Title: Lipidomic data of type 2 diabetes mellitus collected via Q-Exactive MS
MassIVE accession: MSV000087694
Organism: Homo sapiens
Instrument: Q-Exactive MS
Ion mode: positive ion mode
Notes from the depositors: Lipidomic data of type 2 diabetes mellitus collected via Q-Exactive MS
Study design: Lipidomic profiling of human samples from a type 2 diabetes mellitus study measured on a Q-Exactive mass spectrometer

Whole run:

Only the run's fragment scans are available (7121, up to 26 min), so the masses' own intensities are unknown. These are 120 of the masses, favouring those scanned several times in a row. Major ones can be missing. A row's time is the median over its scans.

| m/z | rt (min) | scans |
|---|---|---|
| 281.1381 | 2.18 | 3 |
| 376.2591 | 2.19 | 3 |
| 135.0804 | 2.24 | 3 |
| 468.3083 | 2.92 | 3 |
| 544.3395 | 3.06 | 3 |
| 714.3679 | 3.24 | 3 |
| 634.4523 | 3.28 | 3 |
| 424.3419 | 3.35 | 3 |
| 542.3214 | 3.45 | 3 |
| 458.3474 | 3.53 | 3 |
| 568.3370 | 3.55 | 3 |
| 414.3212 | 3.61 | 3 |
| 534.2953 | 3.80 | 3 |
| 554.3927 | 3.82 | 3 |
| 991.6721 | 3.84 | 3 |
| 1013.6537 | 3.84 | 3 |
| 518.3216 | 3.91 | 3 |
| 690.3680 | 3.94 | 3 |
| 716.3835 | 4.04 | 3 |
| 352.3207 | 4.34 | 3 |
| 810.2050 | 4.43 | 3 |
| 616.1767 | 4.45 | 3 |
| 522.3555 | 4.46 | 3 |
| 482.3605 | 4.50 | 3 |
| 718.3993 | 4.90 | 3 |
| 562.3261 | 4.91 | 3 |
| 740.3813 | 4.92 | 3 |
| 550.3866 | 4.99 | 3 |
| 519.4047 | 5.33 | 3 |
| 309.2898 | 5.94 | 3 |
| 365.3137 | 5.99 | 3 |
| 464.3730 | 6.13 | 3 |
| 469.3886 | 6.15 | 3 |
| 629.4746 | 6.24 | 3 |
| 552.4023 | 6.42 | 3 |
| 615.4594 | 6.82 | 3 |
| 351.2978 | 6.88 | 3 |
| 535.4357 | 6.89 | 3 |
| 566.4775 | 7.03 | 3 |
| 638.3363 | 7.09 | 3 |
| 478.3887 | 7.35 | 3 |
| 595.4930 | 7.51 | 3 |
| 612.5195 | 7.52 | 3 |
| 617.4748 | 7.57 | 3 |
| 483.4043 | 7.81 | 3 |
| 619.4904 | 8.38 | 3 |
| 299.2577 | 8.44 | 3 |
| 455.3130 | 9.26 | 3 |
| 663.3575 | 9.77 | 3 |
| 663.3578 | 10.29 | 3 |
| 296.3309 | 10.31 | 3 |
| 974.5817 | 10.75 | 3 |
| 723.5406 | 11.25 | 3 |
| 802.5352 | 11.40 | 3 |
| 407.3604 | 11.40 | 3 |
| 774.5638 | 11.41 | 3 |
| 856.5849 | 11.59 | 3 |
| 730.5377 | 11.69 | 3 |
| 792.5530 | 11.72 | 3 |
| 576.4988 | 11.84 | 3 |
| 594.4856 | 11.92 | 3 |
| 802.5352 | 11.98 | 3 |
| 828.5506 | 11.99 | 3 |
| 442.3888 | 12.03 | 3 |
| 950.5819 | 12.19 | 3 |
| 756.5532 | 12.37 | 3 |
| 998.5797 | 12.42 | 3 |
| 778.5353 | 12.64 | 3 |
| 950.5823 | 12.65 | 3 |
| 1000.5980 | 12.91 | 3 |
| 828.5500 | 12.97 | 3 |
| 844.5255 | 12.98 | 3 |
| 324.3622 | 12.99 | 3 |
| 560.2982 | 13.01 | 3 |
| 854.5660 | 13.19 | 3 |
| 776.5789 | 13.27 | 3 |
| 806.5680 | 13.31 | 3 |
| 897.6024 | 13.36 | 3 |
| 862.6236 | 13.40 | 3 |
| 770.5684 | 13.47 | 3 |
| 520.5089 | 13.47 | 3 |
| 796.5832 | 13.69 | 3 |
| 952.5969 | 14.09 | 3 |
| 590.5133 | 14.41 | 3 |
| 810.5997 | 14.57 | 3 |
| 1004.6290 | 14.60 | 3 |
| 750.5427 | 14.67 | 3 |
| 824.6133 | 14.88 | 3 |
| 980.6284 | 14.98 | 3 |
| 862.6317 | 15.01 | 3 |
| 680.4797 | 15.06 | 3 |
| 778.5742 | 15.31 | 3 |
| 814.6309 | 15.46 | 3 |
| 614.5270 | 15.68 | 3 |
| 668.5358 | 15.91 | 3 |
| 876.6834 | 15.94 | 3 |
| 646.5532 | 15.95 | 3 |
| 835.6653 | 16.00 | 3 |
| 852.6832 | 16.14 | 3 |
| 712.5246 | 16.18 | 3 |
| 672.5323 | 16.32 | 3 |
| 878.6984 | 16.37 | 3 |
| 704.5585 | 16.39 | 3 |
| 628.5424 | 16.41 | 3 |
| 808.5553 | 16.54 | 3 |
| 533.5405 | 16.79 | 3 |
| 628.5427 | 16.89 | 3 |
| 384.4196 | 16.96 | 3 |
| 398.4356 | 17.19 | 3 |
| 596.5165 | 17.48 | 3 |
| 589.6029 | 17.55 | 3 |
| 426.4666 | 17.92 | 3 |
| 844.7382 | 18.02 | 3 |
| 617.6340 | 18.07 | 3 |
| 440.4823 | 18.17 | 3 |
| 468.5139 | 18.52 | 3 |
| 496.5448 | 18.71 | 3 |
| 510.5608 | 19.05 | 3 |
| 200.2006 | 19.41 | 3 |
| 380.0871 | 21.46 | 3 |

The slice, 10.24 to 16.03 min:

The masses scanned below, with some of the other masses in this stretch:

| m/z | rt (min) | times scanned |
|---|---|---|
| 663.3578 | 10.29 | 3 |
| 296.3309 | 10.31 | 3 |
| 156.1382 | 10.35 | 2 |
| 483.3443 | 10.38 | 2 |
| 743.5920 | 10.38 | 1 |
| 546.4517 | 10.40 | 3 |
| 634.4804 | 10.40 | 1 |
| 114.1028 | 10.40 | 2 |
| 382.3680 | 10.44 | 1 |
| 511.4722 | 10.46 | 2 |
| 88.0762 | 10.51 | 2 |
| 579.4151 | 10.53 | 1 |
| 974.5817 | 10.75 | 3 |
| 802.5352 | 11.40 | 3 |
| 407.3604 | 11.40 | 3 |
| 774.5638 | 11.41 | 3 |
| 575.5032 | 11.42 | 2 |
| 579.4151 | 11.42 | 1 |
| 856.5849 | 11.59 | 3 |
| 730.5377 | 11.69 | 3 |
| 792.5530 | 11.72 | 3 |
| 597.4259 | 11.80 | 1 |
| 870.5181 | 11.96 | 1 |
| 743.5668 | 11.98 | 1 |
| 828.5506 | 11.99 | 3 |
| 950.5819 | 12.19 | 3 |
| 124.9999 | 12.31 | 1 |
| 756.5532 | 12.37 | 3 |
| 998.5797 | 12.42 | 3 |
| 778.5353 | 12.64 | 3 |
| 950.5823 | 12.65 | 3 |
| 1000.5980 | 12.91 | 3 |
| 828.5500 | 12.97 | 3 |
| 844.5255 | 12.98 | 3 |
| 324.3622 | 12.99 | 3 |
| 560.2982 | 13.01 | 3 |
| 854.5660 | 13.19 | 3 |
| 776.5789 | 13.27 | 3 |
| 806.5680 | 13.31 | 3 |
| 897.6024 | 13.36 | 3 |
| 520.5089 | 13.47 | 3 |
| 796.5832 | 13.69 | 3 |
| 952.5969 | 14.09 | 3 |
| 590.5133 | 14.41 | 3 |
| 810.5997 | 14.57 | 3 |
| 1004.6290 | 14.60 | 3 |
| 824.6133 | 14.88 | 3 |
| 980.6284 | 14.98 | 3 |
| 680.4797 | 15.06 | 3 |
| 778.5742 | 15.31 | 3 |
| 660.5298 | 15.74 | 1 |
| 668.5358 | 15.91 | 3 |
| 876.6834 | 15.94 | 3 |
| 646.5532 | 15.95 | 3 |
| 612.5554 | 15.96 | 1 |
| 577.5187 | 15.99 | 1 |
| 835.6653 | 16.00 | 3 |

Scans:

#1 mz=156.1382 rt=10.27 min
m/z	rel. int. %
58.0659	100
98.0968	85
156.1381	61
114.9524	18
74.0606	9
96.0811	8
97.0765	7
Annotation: Tentatively Triacetonamine, CC1(C)CC(=O)CC(C)(C)N1 (C9H17NO, [M+H]+). Confidence 0.66.
Structure candidates for C9H17NO [M+H]+, most likely first:
- Triacetonamine, CC1(C)CC(=O)CC(C)(C)N1 0.66
- not listed 0.34

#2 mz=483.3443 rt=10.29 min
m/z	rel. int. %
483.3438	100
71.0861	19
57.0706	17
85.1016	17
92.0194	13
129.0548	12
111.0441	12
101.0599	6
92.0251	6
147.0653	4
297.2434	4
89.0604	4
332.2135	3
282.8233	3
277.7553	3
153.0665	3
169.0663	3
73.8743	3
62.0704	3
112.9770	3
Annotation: Likely formula C29H48O4 ([M+Na]+, ion C29H48NaO4+). Another ion of the same compound would help confirm this. Confidence 0.87.

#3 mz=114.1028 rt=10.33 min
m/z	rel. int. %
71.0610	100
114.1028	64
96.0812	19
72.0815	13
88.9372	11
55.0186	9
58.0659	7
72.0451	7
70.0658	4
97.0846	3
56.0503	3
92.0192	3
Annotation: Likely formula C5H11N3 ([M+H]+, ion C5H12N3+). Confidence 0.73.

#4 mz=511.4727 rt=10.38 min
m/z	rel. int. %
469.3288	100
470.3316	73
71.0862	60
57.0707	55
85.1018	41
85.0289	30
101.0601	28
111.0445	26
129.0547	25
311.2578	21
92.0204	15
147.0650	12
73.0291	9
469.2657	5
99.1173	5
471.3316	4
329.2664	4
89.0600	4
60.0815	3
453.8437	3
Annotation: Ion formula C32H63O4+; adduct and structure open. Confidence 0.99.

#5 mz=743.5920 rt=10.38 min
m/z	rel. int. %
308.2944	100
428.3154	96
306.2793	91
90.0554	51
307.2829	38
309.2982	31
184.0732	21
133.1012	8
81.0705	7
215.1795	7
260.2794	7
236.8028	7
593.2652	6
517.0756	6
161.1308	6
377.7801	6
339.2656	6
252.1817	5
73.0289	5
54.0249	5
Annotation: Small ions: 133.1012 C10H13+, 90.0554 C3H8NO2+, 81.0705 C6H9+, 73.0289 C3H5O2+.

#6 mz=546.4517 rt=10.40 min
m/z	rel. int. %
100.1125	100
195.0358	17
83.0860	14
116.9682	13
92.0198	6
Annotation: Small ions: 100.1125 C6H14N+, 83.0860 C6H11+. Candidate ion formulas, none certain: C34H60NO4+ 0.79.

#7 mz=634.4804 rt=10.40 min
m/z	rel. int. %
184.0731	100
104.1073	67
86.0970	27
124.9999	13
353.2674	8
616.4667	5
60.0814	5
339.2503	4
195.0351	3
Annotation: Small ions: 104.1073 C5H14NO+, 86.0970 C5H12N+. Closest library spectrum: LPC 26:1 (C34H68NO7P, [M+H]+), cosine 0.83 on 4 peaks; too weak to name it.

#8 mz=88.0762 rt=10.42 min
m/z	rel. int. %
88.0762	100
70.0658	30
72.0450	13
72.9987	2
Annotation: Neutral losses: H2O to 70.0658. Likely formula C4H9NO ([M+H]+, ion C4H10NO+). Confidence 0.83.

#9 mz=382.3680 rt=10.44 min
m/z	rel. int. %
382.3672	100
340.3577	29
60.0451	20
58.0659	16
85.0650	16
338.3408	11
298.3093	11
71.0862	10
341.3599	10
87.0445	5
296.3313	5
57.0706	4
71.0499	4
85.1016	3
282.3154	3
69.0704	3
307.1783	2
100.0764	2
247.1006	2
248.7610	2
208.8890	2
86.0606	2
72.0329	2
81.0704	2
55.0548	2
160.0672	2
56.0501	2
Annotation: Neutral losses: C2H2O to 340.3577. Tentative composition C24H48NO2+. Confidence 0.84.

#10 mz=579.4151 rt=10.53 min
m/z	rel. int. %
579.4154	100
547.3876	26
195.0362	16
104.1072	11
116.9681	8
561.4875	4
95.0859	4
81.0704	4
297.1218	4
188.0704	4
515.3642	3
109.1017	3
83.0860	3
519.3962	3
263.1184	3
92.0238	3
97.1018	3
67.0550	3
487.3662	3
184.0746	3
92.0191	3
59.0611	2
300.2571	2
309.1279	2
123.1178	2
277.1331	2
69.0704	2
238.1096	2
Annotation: Neutral losses: C2H4O2 to 519.3962. Tentative composition C36H55N2O4+.

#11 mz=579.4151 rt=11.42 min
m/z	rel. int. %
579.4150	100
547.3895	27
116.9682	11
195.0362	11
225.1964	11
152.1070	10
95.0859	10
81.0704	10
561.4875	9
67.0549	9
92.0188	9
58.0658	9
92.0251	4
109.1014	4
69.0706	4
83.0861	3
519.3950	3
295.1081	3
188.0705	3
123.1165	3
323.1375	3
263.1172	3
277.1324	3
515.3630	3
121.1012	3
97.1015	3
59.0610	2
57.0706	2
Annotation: Neutral losses: CH4O to 547.3895, C2H4O2 to 519.3950. Tentative composition C36H55N2O4+. Confidence 0.63.

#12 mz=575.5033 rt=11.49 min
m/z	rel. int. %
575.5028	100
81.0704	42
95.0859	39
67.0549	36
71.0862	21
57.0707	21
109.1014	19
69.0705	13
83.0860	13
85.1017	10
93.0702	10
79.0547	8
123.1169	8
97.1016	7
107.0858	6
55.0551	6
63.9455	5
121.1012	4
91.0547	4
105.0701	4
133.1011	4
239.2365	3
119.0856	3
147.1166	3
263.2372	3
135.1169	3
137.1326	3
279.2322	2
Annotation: Ion formula C37H67O4+; adduct and structure open. Confidence 1.00.

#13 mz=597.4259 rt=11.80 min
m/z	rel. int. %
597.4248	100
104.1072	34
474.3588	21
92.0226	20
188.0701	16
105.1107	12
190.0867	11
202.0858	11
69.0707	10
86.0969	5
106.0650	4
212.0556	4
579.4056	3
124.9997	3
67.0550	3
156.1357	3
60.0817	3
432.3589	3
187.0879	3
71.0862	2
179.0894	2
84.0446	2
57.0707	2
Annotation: Small ions: 106.0650 C7H8N+, 104.1072 C5H14NO+, 86.0969 C5H12N+, 84.0446 C4H6NO+, 71.0862 C5H11+.

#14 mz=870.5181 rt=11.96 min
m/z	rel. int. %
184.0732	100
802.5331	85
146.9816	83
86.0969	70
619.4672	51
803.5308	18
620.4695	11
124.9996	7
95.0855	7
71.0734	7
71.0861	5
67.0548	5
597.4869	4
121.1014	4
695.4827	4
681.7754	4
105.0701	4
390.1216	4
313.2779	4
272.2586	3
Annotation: Small ions: 95.0855 C7H11+, 86.0969 C5H12N+, 71.0861 C5H11+.

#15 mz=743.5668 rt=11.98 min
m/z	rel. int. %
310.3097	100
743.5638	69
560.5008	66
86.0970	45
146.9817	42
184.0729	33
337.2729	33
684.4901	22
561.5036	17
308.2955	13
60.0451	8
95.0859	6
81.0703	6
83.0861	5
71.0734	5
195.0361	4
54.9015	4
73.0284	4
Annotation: Small ions: 95.0859 C7H11+, 86.0970 C5H12N+, 83.0861 C6H11+, 81.0703 C6H9+.

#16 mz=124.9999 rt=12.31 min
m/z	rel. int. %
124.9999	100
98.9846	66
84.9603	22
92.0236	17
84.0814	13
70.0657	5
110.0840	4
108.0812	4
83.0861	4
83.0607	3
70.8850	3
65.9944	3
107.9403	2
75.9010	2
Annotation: Unknown.

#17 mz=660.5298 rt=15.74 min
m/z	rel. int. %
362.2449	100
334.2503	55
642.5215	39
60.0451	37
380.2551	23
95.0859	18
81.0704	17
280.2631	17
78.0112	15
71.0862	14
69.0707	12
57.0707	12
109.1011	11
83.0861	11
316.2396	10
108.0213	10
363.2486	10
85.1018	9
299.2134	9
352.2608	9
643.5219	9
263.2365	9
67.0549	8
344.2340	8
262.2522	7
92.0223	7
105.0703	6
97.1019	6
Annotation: Neutral losses: H2O to 642.5215. Small ions: 109.1011 C8H13+, 95.0859 C7H11+, 83.0861 C6H11+, 81.0704 C6H9+, 71.0862 C5H11+. Candidate ion formulas, none certain: C39H70N3O5+ 0.73. If right, neutral C39H69N3O5, [M+H]+.

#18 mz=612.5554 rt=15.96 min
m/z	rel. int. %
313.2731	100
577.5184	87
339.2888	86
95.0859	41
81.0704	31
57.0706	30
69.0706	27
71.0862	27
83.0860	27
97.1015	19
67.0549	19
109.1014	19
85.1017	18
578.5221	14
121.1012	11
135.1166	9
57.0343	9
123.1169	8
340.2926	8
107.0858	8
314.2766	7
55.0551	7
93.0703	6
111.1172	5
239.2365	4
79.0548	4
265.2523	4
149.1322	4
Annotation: Lipid: DG 16:0_18:1 (C37H70O5, [M+NH4]+).

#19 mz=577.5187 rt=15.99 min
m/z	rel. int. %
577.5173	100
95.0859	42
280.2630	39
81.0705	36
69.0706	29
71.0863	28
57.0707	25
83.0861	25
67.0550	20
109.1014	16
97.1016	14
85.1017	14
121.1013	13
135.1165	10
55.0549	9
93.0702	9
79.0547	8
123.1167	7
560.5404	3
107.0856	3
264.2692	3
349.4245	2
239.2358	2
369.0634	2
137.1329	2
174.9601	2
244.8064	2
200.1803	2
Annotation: Appears at about the same time as scan 18, and the two masses fit one molecule, C37H70O5, as [M+NH4]+ there and [M+H-H2O]+ here. That would make the ion C37H69O4+.

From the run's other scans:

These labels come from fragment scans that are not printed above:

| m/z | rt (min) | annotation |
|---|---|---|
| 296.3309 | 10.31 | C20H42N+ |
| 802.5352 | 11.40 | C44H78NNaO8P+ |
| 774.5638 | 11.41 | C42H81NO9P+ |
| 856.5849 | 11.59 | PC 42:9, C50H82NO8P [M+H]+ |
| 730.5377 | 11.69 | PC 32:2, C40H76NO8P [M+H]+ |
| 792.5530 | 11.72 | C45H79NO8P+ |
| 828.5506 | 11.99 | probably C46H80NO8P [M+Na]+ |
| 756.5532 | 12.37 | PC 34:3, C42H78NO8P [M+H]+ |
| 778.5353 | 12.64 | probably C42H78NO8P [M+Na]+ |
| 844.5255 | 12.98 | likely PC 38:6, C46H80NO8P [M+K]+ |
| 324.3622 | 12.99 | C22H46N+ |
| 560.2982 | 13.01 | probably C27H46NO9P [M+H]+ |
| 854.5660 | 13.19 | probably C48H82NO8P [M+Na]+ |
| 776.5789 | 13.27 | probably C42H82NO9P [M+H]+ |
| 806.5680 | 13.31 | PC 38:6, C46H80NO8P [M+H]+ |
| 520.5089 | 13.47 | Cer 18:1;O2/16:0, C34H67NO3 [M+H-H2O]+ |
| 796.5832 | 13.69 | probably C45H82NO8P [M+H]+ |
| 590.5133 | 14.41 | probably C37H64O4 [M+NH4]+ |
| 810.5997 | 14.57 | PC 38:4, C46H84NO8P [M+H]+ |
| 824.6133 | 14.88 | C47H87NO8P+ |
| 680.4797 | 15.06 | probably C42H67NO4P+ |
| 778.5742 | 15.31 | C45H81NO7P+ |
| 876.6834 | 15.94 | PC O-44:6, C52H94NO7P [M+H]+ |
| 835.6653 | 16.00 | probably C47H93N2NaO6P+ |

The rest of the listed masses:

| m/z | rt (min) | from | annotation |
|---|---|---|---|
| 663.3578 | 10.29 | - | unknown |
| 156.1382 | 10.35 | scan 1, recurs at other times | tentatively Triacetonamine, C9H17NO [M+H]+, usually a lab contaminant (perhaps background, or a peak's tail) |
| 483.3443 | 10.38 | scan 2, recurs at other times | probably C29H48O4 [M+Na]+ (perhaps background, or a peak's tail) |
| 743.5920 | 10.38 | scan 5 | unknown |
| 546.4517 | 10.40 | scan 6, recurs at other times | unknown (perhaps background, or a peak's tail) |
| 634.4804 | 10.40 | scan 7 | unknown |
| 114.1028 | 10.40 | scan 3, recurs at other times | probably C5H11N3 [M+H]+ (perhaps background, or a peak's tail) |
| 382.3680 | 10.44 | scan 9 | tentatively C24H48NO2+ |
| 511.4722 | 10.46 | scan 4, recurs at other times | C32H63O4+ (perhaps background, or a peak's tail) |
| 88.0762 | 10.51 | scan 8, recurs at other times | probably C4H9NO [M+H]+ (perhaps background, or a peak's tail) |
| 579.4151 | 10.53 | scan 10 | tentatively C36H55N2O4+ |
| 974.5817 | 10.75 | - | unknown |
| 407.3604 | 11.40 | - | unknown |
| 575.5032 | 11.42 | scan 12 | C37H67O4+ |
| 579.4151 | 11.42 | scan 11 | tentatively C36H55N2O4+ |
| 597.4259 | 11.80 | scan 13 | unknown |
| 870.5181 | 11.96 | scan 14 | unknown |
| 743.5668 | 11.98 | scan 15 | unknown |
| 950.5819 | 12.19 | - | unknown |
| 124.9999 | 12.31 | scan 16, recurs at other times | unknown (perhaps background, or a peak's tail) |
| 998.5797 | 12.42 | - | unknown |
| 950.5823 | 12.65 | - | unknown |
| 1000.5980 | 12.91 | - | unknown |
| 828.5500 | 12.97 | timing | probably [M+Na]+ of the molecule that gives 844.5255 (likely PC 38:6) |
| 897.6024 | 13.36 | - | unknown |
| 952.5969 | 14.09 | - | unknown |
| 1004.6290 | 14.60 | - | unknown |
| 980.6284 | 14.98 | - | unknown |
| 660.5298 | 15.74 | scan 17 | unknown |
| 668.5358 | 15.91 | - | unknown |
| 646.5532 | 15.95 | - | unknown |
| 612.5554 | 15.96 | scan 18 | DG 16:0_18:1, C37H70O5 [M+NH4]+ |
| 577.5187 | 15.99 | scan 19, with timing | probably [M+H-H2O]+ of the molecule that gives 612.5554 (DG 16:0_18:1) |

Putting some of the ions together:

- At 12.98 min, 2 masses probably come from one molecule, likely PC 38:6 (C46H80NO8P): 844.5255 [M+K]+ and 828.5500 [M+Na]+.
- At 15.96 min, 2 masses probably come from one molecule, DG 16:0_18:1 (C37H70O5): 612.5554 [M+NH4]+ and 577.5187 [M+H-H2O]+.